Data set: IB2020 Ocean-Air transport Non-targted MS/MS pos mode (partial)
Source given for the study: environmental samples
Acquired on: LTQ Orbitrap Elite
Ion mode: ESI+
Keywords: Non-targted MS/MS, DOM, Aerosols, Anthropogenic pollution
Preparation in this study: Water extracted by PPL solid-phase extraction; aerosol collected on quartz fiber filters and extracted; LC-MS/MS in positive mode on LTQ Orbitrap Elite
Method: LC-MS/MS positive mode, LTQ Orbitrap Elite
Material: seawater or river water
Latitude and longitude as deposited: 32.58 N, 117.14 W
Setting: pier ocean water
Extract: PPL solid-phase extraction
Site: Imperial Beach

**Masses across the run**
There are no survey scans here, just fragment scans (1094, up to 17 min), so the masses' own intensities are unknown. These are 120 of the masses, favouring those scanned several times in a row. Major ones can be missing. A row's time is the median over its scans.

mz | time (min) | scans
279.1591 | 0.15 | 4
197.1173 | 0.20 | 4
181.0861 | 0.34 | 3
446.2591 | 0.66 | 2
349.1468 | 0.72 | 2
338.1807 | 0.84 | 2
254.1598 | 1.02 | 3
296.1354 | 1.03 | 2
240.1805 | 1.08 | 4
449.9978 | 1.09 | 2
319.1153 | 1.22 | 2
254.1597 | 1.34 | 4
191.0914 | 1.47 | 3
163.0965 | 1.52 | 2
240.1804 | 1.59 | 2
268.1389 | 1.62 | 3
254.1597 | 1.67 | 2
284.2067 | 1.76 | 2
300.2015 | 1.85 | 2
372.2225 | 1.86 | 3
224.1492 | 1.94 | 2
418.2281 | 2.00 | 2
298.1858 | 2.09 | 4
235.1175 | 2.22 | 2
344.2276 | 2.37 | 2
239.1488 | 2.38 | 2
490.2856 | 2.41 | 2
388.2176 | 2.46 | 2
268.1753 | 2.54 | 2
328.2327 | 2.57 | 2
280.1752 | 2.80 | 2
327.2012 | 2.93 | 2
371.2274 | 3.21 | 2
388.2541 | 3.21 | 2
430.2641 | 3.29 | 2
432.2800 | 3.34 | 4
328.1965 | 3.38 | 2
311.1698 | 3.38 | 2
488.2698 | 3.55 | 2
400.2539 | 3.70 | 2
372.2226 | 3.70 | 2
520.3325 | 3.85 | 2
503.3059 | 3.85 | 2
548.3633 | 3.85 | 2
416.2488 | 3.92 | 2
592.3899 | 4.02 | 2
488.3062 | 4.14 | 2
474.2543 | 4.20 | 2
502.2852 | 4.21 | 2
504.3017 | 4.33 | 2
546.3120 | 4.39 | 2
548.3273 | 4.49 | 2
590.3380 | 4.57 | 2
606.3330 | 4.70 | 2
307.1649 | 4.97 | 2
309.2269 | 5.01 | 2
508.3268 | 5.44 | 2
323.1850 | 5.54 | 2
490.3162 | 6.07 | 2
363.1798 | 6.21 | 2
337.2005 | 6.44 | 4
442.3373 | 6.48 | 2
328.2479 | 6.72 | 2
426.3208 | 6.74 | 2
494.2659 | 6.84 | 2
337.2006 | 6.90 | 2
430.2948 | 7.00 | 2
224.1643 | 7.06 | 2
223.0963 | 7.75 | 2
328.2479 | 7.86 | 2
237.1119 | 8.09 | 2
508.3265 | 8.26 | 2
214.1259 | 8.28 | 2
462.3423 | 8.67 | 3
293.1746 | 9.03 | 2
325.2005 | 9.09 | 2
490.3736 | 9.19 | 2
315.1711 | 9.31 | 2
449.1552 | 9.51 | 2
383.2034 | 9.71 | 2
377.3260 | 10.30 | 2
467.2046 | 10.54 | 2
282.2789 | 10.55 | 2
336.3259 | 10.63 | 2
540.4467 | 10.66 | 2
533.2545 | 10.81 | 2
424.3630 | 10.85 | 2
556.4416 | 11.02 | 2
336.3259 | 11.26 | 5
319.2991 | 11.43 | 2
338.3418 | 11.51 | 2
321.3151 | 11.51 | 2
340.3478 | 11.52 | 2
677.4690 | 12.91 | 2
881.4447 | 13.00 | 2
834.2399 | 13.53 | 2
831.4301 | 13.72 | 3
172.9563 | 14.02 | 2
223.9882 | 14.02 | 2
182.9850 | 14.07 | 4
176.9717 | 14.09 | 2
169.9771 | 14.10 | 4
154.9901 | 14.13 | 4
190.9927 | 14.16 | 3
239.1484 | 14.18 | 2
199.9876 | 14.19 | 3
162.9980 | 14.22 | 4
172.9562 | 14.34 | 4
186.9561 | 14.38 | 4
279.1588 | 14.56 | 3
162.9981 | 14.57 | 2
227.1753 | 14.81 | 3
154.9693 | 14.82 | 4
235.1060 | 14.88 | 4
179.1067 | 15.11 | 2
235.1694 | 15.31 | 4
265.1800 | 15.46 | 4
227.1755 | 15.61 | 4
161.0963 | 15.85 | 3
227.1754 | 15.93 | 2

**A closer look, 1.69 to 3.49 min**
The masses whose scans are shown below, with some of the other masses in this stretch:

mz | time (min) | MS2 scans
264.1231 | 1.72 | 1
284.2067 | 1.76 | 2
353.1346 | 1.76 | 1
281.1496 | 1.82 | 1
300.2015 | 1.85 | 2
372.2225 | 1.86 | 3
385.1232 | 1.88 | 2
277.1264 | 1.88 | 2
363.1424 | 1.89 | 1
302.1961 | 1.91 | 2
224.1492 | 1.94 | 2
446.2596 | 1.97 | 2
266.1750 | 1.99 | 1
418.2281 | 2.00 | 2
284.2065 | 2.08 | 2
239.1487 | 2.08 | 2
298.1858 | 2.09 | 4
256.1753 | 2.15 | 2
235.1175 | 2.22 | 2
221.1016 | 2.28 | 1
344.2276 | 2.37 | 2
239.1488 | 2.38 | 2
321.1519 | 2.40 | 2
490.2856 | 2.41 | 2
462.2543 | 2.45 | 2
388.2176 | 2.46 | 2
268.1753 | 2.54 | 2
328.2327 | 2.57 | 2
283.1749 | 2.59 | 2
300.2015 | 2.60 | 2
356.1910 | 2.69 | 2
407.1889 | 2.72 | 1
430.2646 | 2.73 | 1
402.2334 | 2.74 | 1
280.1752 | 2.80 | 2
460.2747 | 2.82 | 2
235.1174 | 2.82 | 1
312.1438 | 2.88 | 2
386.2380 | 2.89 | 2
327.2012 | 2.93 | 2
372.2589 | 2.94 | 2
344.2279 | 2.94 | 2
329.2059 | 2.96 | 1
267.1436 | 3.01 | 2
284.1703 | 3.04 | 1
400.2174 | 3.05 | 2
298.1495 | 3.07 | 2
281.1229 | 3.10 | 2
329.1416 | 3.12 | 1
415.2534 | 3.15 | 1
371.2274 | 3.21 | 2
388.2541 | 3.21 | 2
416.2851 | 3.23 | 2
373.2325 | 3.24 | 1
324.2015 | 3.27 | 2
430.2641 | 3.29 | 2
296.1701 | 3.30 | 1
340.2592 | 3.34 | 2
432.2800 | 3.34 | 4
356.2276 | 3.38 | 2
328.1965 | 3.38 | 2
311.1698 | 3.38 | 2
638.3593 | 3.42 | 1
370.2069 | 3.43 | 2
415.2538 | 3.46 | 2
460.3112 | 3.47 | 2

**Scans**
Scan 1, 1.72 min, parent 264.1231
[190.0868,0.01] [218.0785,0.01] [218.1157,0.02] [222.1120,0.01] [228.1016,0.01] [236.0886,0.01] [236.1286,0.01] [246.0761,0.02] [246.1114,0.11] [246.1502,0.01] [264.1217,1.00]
Likely formula C14H17NO4 ([M+H]+, ion C14H18NO4+).
Assigned peaks: 264.1217: precursor; 246.1114: C14H16NO3+ (H2O lost); 228.1016: C14H14NO2+ (2 H2O lost); 222.1120: C12H16NO3+ (C2H2O lost); 218.1157: C13H16NO2+ (CH2O2 lost)

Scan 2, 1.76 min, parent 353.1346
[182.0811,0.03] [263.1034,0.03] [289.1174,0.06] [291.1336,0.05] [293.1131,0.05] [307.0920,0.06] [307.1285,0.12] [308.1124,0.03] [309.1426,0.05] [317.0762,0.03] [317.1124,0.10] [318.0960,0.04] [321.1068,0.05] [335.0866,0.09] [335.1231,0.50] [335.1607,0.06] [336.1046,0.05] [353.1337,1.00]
Best ion formula, uncertain: C16H21N2O7+. A better scan would help confirm this.
Assigned peaks: 353.1337: precursor; 335.1231: C16H19N2O6+ (H2O lost); 321.1068: C15H17N2O6+ (CH4O lost); 318.0960: C16H16NO6+ (H2O + NH3 lost); 317.1124: C16H17N2O5+ (2 H2O lost); 309.1426: C15H21N2O5+ (CO2 lost); 307.0920: C14H15N2O6+ (C2H6O lost); 289.1174: C15H17N2O4+ (CH2O2 + H2O lost); 182.0811: C9H12NO3+

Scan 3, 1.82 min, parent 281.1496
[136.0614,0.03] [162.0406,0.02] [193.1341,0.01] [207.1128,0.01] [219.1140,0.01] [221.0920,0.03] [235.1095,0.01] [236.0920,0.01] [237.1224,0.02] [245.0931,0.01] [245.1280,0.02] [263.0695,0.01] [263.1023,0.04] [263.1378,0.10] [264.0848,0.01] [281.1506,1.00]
Precursor loses H2O to 263.1378, 2 H2O to 245.1280. Low-mass fragments fit 136.0614 C5H6N5+. Often a marker: 136.0614 (protonated adenine); isomers are possible.

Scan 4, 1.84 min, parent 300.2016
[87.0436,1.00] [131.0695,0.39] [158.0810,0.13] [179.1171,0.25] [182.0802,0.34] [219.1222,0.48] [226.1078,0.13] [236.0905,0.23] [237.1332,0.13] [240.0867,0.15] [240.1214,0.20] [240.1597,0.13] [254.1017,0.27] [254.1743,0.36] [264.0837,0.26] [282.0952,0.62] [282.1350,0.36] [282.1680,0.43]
Best ion formula, uncertain: C12H30NO7+. A better scan would help confirm this.

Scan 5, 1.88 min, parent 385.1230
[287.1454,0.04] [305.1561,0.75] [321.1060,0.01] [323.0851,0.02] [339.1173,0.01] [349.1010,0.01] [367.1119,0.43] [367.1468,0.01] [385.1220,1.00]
[M+Na]+ of C12H27O10P, probably hexaethylene glycol monophosphate, O=P(O)(O)OCCOCCOCCOCCOCCOCCO. Likely class: Organic phosphoric acids and derivatives.
Candidates for C12H27O10P [M+Na]+, with the chance of each: hexaethylene glycol monophosphate, O=P(O)(O)OCCOCCOCCOCCOCCOCCO 0.73; other 0.27
Assigned peaks: 385.1220: precursor; 367.1119: C12H25NaO9P+ (H2O lost); 305.1561: C12H26NaO7+ (HPO3 lost); 287.1454: C12H24NaO6+ (H3PO4 lost)

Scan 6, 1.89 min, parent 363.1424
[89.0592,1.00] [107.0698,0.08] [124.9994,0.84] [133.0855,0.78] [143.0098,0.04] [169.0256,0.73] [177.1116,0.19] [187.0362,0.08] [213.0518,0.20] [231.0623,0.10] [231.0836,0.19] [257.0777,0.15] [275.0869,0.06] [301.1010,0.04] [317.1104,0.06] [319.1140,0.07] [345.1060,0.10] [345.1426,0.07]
Comes out with scan 5, and the two masses fit one molecule, C12H27O10P, as [M+Na]+ there and [M+H]+ here. [M+H]+ of C12H27O10P; best candidate, uncertain: hexaethylene glycol monophosphate, O=P(O)(O)OCCOCCOCCOCCOCCOCCO. Likely class: Organic phosphoric acids and derivatives. A better scan would help confirm this.
Candidates for C12H27O10P [M+H]+, with the chance of each: hexaethylene glycol monophosphate, O=P(O)(O)OCCOCCOCCOCCOCCOCCO 0.54; bis[2-[2-(2-hydroxyethoxy)ethoxy]ethyl] hydrogen phosphate, O=P(O)(OCCOCCOCCO)OCCOCCOCCO 0.09; other 0.37
Assigned peaks: 319.1140: C10H24O9P+ (C2H4O lost); 275.0869: C8H20O8P+ (C4H8O2 lost); 257.0777: C8H18O7P+; 231.0623: C6H16O7P+; 213.0518: C6H14O6P+; 187.0362: C4H12O6P+; 177.1116: C8H17O4+; 169.0256: C4H10O5P+; 143.0098: C2H8O5P+; 133.0855: C6H13O3+; 124.9994: C2H6O4P+; 107.0698: C4H11O3+; 89.0592: C4H9O2+

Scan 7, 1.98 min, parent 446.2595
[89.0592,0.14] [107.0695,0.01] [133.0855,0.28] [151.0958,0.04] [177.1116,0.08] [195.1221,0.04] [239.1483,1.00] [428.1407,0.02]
Candidate ion formulas, none certain: C18H40NO11+ 0.59. If right, neutral C18H36O11, [M+NH4]+. Assuming C18H40NO11+: fragments: 239.1483 C10H23O6+, 177.1116 C8H17O4+, 133.0855 C6H13O3+, 89.0592 C4H9O2+.

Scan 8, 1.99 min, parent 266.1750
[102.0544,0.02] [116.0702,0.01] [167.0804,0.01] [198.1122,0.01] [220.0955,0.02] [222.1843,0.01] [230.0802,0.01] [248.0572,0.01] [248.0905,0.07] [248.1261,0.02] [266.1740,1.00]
Best ion formula, uncertain: C15H24NO3+. A better scan would help confirm this.

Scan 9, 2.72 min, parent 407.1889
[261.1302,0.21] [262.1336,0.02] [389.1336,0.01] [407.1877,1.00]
Likely formula C16H32O10 ([M+Na]+, ion C16H32NaO10+).
Candidates for C16H32O10 [M+Na]+, with the chance of each: CC1OC(OCCOCCOCCOCCOCCO)C(O)C(O)C1O (in silico) 0.11; other 0.89
Assigned peaks: 407.1877: precursor; 261.1302: C10H22NaO6+

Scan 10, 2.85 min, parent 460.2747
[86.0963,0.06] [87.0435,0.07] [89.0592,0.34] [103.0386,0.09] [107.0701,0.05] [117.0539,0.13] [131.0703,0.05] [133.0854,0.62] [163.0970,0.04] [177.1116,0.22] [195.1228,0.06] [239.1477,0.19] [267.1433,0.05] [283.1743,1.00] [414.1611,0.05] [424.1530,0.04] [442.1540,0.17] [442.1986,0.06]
Best ion formula, uncertain: C19H42NO11+.
Candidates for C19H38O11 [M+NH4]+, with the chance of each: O=C(O)CCOCCOCCOCCOCCOCCOCCOCCOCCO 0.12; OCCOCCOCCOCCOCCOCCOC1CC(CO)C(O)C(O)C1O (in silico) 0.05; other 0.83
Assigned peaks: 283.1743: C12H27O7+; 267.1433: C11H23O7+; 239.1477: C10H23O6+; 177.1116: C8H17O4+; 133.0854: C6H13O3+; 131.0703: C6H11O3+; 117.0539: C5H9O3+; 107.0701: C4H11O3+; 103.0386: C4H7O3+; 89.0592: C4H9O2+; 87.0435: C4H7O2+

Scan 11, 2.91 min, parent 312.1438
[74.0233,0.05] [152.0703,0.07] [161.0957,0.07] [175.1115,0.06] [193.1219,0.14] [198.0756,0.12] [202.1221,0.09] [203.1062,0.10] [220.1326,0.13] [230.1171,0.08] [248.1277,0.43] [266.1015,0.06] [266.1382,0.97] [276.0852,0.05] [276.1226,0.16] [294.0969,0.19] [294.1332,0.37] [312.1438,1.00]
[M+H]+ of C15H21NO6; best candidate, uncertain: Domoic acid, CC(=CC=CC(C)C(=O)O)C1CNC(C(=O)O)C1CC(=O)O. Likely class: Carboxylic acids and derivatives.
Candidates for C15H21NO6 [M+H]+, with the chance of each: Domoic acid, CC(=CC=CC(C)C(=O)O)C1CNC(C(=O)O)C1CC(=O)O 0.57; other 0.43
Assigned peaks: 312.1438: precursor; 276.1226: C15H18NO4+ (2 H2O lost); 266.1382: C14H20NO4+ (CH2O2 lost); 266.1015: C13H16NO5+ (C2H6O lost); 248.1277: C14H18NO3+ (CH2O2 + H2O lost); 230.1171: C14H16NO2+; 220.1326: C13H18NO2+ (C2H4O4 lost); 203.1062: C13H15O2+; 202.1221: C13H16NO+; 198.0756: C9H12NO4+; 193.1219: C12H17O2+; 175.1115: C12H15O+; 161.0957: C11H13O+; 152.0703: C8H10NO2+; 74.0233: C2H4NO2+

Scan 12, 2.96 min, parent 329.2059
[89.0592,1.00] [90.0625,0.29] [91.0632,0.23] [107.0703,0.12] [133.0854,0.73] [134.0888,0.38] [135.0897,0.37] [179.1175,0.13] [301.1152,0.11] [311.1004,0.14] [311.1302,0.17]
Best ion formula, uncertain: C16H29N2O5+. A better scan would help confirm this.
Candidates for C16H28N2O5 [M+H]+, with the chance of each: C[N+](C)(C)CC(CC(=O)[O-])OC(=O)CCC(=O)N1CCCCC1 (in silico) 0.10; other 0.90
Assigned peaks: 179.1175: C10H15N2O+; 133.0854: C6H13O3+; 107.0703: C4H11O3+; 89.0592: C4H9O2+

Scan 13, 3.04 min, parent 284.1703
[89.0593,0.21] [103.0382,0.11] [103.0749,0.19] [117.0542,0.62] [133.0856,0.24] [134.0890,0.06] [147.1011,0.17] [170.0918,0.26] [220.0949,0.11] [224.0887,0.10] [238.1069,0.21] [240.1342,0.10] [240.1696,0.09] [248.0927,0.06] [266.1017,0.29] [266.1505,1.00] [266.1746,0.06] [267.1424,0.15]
Precursor loses NH3 to 267.1424. Low-mass fragments fit 170.0918 C7H12N3O2+, 147.1011 C7H15O3+, 133.0856 C6H13O3+, 103.0749 C5H11O2+, 89.0593 C4H9O2+. Often a marker: 133.0856 (polyethylene glycol unit), 89.0593 (polyethylene glycol unit); isomers are possible.

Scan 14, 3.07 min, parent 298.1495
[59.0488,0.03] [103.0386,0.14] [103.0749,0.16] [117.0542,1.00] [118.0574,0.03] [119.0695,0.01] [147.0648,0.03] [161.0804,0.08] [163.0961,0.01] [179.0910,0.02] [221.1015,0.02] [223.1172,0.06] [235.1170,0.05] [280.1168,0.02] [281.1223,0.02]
[M+NH4]+ of C11H20O8; best candidate, uncertain: COC(=O)COCCOCCOCCOCC(=O)O. Likely class: Carboxylic acids and derivatives.
Candidates for C11H20O8 [M+NH4]+, with the chance of each: COC(=O)COCCOCCOCCOCC(=O)O 0.57; other 0.43
Assigned peaks: 235.1170: C10H19O6+ (CH5NO2 lost); 223.1172: C9H19O6+ (C2H5NO2 lost); 161.0804: C7H13O4+; 117.0542: C5H9O3+; 103.0749: C5H11O2+; 103.0386: C4H7O3+

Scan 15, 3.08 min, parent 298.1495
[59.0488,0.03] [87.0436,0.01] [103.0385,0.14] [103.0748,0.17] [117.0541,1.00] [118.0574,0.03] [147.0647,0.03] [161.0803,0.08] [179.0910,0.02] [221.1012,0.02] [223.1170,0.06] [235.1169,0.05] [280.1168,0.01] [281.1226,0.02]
[M+NH4]+ of C11H20O8; best candidate, uncertain: COC(=O)COCCOCCOCCOCC(=O)O. Likely class: Carboxylic acids and derivatives.
Candidates for C11H20O8 [M+NH4]+, with the chance of each: COC(=O)COCCOCCOCCOCC(=O)O 0.57; other 0.43
Assigned peaks: 235.1169: C10H19O6+ (CH5NO2 lost); 223.1170: C9H19O6+ (C2H5NO2 lost); 161.0803: C7H13O4+; 117.0541: C5H9O3+; 103.0748: C5H11O2+; 103.0385: C4H7O3+

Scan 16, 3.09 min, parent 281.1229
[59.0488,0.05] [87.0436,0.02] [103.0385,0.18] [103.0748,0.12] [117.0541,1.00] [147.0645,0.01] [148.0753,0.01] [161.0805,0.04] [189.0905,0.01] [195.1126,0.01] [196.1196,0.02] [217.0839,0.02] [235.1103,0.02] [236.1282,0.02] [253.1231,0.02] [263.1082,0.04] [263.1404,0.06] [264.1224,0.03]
[M+H]+ of C11H20O8; best candidate, uncertain: COC(=O)COCCOCCOCCOCC(=O)O. Likely class: Carboxylic acids and derivatives.
Candidates for C11H20O8 [M+H]+, with the chance of each: COC(=O)COCCOCCOCCOCC(=O)O 0.51; other 0.49
Assigned peaks: 161.0805: C7H13O4+; 117.0541: C5H9O3+; 103.0748: C5H11O2+; 103.0385: C4H7O3+; 59.0488: C3H7O+

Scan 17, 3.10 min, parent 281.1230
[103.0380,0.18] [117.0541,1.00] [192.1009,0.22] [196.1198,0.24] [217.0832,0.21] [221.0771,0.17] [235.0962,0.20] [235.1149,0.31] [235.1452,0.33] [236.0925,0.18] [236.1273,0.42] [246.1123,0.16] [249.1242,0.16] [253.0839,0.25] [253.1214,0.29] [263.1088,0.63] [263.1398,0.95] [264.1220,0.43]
Ion formula C11H21O8+; adduct and structure open. A better scan would help confirm this.

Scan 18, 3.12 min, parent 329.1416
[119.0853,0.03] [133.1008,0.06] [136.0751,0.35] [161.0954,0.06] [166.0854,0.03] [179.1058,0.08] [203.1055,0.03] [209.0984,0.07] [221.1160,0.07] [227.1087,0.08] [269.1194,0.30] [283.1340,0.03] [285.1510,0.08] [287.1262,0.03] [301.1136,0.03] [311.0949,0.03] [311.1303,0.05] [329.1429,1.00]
Precursor loses H2O to 311.1303, CO2 to 285.1510, C2H4O2 to 269.1194. Low-mass fragments fit 136.0751 C8H10NO+, 133.1008 C10H13+, 119.0853 C9H11+. Often a marker: 136.0751 (tyrosine immonium); isomers are possible.

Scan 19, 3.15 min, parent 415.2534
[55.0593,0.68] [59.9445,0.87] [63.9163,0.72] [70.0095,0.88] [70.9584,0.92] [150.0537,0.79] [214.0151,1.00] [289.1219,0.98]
Best ion formula, uncertain: C18H39O10+. A better scan would help confirm this.

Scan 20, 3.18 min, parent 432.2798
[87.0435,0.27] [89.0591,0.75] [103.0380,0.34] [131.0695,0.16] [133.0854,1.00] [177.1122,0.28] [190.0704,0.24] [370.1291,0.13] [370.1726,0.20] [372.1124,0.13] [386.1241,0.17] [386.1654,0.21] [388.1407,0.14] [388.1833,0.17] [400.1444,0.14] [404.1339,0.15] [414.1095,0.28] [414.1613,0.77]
Best ion formula, uncertain: C18H42NO10+.

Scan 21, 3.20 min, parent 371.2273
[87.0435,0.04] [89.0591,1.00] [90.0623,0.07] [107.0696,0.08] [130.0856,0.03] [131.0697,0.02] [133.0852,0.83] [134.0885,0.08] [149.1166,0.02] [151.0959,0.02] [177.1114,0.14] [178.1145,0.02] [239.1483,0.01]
[M+H]+ of C16H34O9: Octaethylene glycol, OCCOCCOCCOCCOCCOCCOCCOCCO, or an isomer much like it. Likely class: Organooxygen compounds.
Candidates for C16H34O9 [M+H]+, with the chance of each: Octaethylene glycol, OCCOCCOCCOCCOCCOCCOCCOCCO 0.46; other 0.54
Assigned peaks: 177.1114: C8H17O4+; 133.0852: C6H13O3+; 107.0696: C4H11O3+; 89.0591: C4H9O2+

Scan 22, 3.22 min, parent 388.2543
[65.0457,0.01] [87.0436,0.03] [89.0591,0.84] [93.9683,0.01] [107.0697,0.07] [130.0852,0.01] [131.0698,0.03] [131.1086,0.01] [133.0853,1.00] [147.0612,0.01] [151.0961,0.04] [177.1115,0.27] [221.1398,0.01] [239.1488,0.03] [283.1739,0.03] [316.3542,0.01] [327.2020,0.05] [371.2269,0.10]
Appears at about the same time as scan 21, and the two masses fit one molecule, C16H34O9, as [M+H]+ there and [M+NH4]+ here. [M+NH4]+ of C16H34O9, probably Octaethylene glycol, OCCOCCOCCOCCOCCOCCOCCOCCO. Likely class: Organooxygen compounds.
Candidates for C16H34O9 [M+NH4]+, with the chance of each: Octaethylene glycol, OCCOCCOCCOCCOCCOCCOCCOCCO 0.90; other 0.10
Assigned peaks: 371.2269: C16H35O9+ (NH3 lost); 177.1115: C8H17O4+ (piece *CCOCCOCCOCCO); 133.0853: C6H13O3+ (piece *CCOCCOCCO); 107.0697: C4H11O3+ (piece *OCCOCCO); 89.0591: C4H9O2+ (piece *CCOCCO)

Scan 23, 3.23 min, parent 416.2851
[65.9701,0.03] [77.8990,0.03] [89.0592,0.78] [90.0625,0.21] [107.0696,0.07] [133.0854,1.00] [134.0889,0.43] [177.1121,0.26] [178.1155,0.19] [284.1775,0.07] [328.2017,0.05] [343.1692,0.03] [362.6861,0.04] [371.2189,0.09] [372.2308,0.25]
Likely formula C18H38O9 ([M+NH4]+, ion C18H42NO9+). Likely class: Organooxygen compounds.
Candidates for C18H38O9 [M+NH4]+, with the chance of each: 3,6,9,12,15,18,21,24-octaoxahexacosan-1-ol, CCOCCOCCOCCOCCOCCOCCOCCOCCO 0.48; OCCOCCOCCOCCCCOCCOCCOCCOCCO 0.06; other 0.46
Assigned peaks: 177.1121: C8H17O4+; 133.0854: C6H13O3+; 107.0696: C4H11O3+; 89.0592: C4H9O2+

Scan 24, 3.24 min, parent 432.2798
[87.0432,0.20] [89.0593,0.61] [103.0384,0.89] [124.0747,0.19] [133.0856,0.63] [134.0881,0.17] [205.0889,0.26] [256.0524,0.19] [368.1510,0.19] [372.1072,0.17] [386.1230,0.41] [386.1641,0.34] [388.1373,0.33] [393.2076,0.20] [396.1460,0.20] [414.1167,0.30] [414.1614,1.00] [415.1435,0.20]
Ion formula C18H42NO10+; adduct and structure open. A better scan would help confirm this.

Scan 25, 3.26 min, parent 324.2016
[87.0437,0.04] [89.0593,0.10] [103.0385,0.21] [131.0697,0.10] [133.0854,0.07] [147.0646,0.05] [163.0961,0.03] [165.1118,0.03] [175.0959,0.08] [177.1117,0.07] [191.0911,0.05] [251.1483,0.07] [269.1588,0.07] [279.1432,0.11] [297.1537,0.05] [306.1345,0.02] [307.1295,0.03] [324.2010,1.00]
Best ion formula, uncertain: C14H30NO7+. Another ion of the same compound would help confirm this.
Assigned peaks: 324.2010: precursor; 279.1432: C12H23O7+ (C2H7N lost); 269.1588: C11H25O7+ (C3H5N lost); 251.1483: C11H23O6+ (C3H7NO lost); 191.0911: C8H15O5+; 177.1117: C8H17O4+; 175.0959: C8H15O4+; 165.1118: C7H17O4+; 163.0961: C7H15O4+; 147.0646: C6H11O4+; 133.0854: C6H13O3+; 131.0697: C6H11O3+; 103.0385: C4H7O3+; 89.0593: C4H9O2+; 87.0437: C4H7O2+

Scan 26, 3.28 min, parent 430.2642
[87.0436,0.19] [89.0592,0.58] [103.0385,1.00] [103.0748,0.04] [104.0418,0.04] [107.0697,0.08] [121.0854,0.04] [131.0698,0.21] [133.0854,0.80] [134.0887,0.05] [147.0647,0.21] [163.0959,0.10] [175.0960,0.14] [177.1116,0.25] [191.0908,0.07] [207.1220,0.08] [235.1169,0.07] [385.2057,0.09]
[M+NH4]+ of C18H36O10; best candidate, uncertain: CCOC(=O)COCCOCCOCCOCCOCCOCCOCCO. Likely class: Carboxylic acids and derivatives.
Candidates for C18H36O10 [M+NH4]+, with the chance of each: CCOC(=O)COCCOCCOCCOCCOCCOCCOCCO 0.69; COC(=O)CCOCCOCCOCCOCCOCCOCCOCCO 0.05; other 0.26
Assigned peaks: 385.2057: C16H33O10+ (C2H7N lost); 235.1169: C10H19O6+; 207.1220: C9H19O5+; 191.0908: C8H15O5+; 177.1116: C8H17O4+; 175.0960: C8H15O4+; 163.0959: C7H15O4+; 147.0647: C6H11O4+; 133.0854: C6H13O3+; 131.0698: C6H11O3+; 107.0697: C4H11O3+; 103.0748: C5H11O2+; 103.0385: C4H7O3+; 89.0592: C4H9O2+; 87.0436: C4H7O2+

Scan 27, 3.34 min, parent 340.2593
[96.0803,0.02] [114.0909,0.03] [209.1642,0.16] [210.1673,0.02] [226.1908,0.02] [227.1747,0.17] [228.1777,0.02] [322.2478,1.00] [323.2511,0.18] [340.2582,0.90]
[M+H]+ of C18H33N3O3, probably O=C1CCCCCNC(=O)CCCCCNC(=O)CCCCCN1.
Candidates for C18H33N3O3 [M+H]+, with the chance of each: O=C1CCCCCNC(=O)CCCCCNC(=O)CCCCCN1 0.75; other 0.25
Assigned peaks: 340.2582: precursor; 322.2478: C18H32N3O2+ (H2O lost); 227.1747: C12H23N2O2+; 209.1642: C12H21N2O+

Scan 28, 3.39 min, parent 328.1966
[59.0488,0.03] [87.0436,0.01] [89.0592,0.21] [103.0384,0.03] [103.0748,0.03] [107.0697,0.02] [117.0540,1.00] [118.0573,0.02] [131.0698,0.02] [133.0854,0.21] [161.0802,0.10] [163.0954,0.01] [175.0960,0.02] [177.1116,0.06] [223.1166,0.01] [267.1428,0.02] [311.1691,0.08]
[M+NH4]+ of C13H26O8, probably COC(=O)COCCOCCOCCOCCOCCO.
Candidates for C13H26O8 [M+NH4]+, with the chance of each: COC(=O)COCCOCCOCCOCCOCCO 0.73; other 0.27
Assigned peaks: 311.1691: C13H27O8+ (NH3 lost); 177.1116: C8H17O4+ (piece *CCOCCOCCOCCO); 161.0802: C7H13O4+; 133.0854: C6H13O3+ (piece *CCOCCOCCO); 117.0540: C5H9O3+; 89.0592: C4H9O2+ (piece *CCOCCO)

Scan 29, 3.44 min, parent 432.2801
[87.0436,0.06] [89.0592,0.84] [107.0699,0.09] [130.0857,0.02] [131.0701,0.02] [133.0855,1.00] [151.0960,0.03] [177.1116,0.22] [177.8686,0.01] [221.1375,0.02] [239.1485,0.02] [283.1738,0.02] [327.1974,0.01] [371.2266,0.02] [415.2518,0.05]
[M+NH4]+ of C18H38O10, probably Nonaethylene glycol, OCCOCCOCCOCCOCCOCCOCCOCCOCCO. Likely class: Organooxygen compounds.
Candidates for C18H38O10 [M+NH4]+, with the chance of each: Nonaethylene glycol, OCCOCCOCCOCCOCCOCCOCCOCCOCCO 0.88; other 0.12
Assigned peaks: 415.2518: C18H39O10+ (NH3 lost); 177.1116: C8H17O4+ (piece *CCOCCOCCOCCO); 133.0855: C6H13O3+ (piece *CCOCCOCCO); 107.0699: C4H11O3+ (piece *OCCOCCO); 89.0592: C4H9O2+ (piece *CCOCCO); 87.0436: C4H7O2+

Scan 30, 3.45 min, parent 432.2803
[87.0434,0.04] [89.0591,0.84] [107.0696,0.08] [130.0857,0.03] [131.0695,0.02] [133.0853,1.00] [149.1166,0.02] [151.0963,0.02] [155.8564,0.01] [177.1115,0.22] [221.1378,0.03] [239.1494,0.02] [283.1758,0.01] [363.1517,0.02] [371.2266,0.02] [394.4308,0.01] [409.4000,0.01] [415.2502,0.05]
[M+NH4]+ of C18H38O10, probably Nonaethylene glycol, OCCOCCOCCOCCOCCOCCOCCOCCOCCO. Likely class: Organooxygen compounds.
Candidates for C18H38O10 [M+NH4]+, with the chance of each: Nonaethylene glycol, OCCOCCOCCOCCOCCOCCOCCOCCOCCO 0.87; other 0.13
Assigned peaks: 177.1115: C8H17O4+ (piece *CCOCCOCCOCCO); 133.0853: C6H13O3+ (piece *CCOCCOCCO); 107.0696: C4H11O3+ (piece *OCCOCCO); 89.0591: C4H9O2+ (piece *CCOCCO); 87.0434: C4H7O2+

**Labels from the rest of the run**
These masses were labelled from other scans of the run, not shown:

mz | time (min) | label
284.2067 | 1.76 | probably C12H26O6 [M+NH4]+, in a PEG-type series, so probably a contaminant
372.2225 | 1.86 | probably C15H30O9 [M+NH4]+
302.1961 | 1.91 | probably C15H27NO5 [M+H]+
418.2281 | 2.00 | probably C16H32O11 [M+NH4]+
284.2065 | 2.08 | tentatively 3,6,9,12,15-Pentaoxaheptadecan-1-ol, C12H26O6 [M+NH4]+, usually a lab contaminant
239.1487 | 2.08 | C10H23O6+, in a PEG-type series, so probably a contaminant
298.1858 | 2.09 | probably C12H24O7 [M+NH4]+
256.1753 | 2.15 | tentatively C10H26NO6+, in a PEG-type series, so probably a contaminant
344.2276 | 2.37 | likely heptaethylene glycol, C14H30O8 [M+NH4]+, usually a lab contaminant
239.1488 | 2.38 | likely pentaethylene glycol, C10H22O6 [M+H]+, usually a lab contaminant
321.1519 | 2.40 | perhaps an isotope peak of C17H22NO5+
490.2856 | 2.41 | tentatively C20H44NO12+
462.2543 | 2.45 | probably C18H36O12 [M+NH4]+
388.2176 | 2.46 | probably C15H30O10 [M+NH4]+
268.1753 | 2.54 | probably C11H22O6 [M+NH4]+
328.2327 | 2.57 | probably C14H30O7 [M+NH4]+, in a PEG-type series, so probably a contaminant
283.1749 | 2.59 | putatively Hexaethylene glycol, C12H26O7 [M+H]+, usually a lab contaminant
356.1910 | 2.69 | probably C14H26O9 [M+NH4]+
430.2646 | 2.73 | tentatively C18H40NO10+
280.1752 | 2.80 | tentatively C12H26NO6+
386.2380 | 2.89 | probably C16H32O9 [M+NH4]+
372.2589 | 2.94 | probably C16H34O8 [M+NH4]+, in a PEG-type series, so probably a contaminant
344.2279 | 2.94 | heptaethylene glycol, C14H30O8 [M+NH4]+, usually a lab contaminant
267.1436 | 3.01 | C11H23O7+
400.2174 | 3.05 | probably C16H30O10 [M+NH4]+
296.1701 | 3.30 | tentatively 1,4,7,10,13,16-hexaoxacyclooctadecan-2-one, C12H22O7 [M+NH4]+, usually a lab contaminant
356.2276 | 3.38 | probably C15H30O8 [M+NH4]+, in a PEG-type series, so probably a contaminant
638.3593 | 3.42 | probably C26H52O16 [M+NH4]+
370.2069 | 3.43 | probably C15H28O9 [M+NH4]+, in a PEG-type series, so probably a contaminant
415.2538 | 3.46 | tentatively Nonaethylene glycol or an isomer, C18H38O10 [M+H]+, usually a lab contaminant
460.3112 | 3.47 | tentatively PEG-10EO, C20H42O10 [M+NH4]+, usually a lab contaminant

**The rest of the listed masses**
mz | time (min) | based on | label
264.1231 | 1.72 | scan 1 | probably C14H17NO4 [M+H]+
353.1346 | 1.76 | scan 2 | tentatively C16H21N2O7+
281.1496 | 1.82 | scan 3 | no label
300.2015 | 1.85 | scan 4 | tentatively C12H30NO7+, in a PEG-type series, so probably a contaminant
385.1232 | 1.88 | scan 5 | likely hexaethylene glycol monophosphate, C12H27O10P [M+Na]+, usually a lab contaminant
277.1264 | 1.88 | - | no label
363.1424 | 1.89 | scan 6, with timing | probably [M+H]+ of the molecule that gives 385.1232 (likely hexaethylene glycol monophosphate), usually a lab contaminant
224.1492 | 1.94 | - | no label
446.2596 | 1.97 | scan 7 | no label
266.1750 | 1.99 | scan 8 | tentatively C15H24NO3+
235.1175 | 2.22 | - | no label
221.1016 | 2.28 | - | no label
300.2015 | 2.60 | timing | probably [M+NH4]+ of the molecule that gives 283.1749 (putatively Hexaethylene glycol), usually a lab contaminant
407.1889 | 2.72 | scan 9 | probably C16H32O10 [M+Na]+
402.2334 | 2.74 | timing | probably [M+NH4]+ of the molecule that gives 407.1889 (C16H32O10)
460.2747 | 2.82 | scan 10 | tentatively C19H42NO11+
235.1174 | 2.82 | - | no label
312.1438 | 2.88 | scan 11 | tentatively Domoic acid, C15H21NO6 [M+H]+
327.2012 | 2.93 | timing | probably [M+H]+ of the molecule that gives 344.2279 (heptaethylene glycol), usually a lab contaminant
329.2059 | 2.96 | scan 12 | tentatively C16H29N2O5+
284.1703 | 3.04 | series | likely a PEG-type polymer or detergent, in a series with steps of C2H4O
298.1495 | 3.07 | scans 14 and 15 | tentatively COC(=O)COCCOCCOCCOCC(=O)O, C11H20O8 [M+NH4]+, usually a lab contaminant
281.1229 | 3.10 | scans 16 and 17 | tentatively COC(=O)COCCOCCOCCOCC(=O)O, C11H20O8 [M+H]+, usually a lab contaminant
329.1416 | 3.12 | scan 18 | no label
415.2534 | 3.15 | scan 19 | tentatively C18H39O10+, in a PEG-type series, so probably a contaminant
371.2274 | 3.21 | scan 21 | Octaethylene glycol or an isomer, C16H34O9 [M+H]+, usually a lab contaminant
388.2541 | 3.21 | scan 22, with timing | probably [M+NH4]+ of the molecule that gives 371.2274 (Octaethylene glycol or an isomer), usually a lab contaminant
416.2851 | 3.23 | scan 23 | probably C18H38O9 [M+NH4]+, in a PEG-type series, so probably a contaminant
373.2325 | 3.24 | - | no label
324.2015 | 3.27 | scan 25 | tentatively C14H30NO7+
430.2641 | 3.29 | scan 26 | tentatively CCOC(=O)COCCOCCOCCOCCOCCOCCOCCO, C18H36O10 [M+NH4]+, usually a lab contaminant
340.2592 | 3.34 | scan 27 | likely O=C1CCCCCNC(=O)CCCCCNC(=O)CCCCCN1, C18H33N3O3 [M+H]+, usually a lab contaminant
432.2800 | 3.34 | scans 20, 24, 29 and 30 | likely Nonaethylene glycol, C18H38O10 [M+NH4]+, usually a lab contaminant
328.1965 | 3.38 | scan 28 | likely COC(=O)COCCOCCOCCOCCOCCO, C13H26O8 [M+NH4]+, usually a lab contaminant
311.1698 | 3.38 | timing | probably [M+H]+ of the molecule that gives 328.1965 (likely COC(=O)COCCOCCOCCOCCOCCO), usually a lab contaminant

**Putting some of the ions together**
- At 1.88 min, 2 masses probably come from one molecule, likely hexaethylene glycol monophosphate (C12H27O10P), usually a lab contaminant: 385.1232 [M+Na]+ and 363.1424 [M+H]+.
- At 2.59 min, 2 masses probably come from one molecule, putatively Hexaethylene glycol (C12H26O7), usually a lab contaminant: 283.1749 [M+H]+ and 300.2015 [M+NH4]+.
- At 2.72 min, 2 masses probably come from one molecule, C16H32O10: 407.1889 [M+Na]+ and 402.2334 [M+NH4]+.
- At 2.94 min, 2 masses probably come from one molecule, heptaethylene glycol (C14H30O8), usually a lab contaminant: 344.2279 [M+NH4]+ and 327.2012 [M+H]+.
- At 3.21 min, 2 masses probably come from one molecule, Octaethylene glycol or an isomer (C16H34O9), usually a lab contaminant: 371.2274 [M+H]+ and 388.2541 [M+NH4]+.
- At 3.38 min, 2 masses probably come from one molecule, likely COC(=O)COCCOCCOCCOCCOCCO (C13H26O8), usually a lab contaminant: 328.1965 [M+NH4]+ and 311.1698 [M+H]+.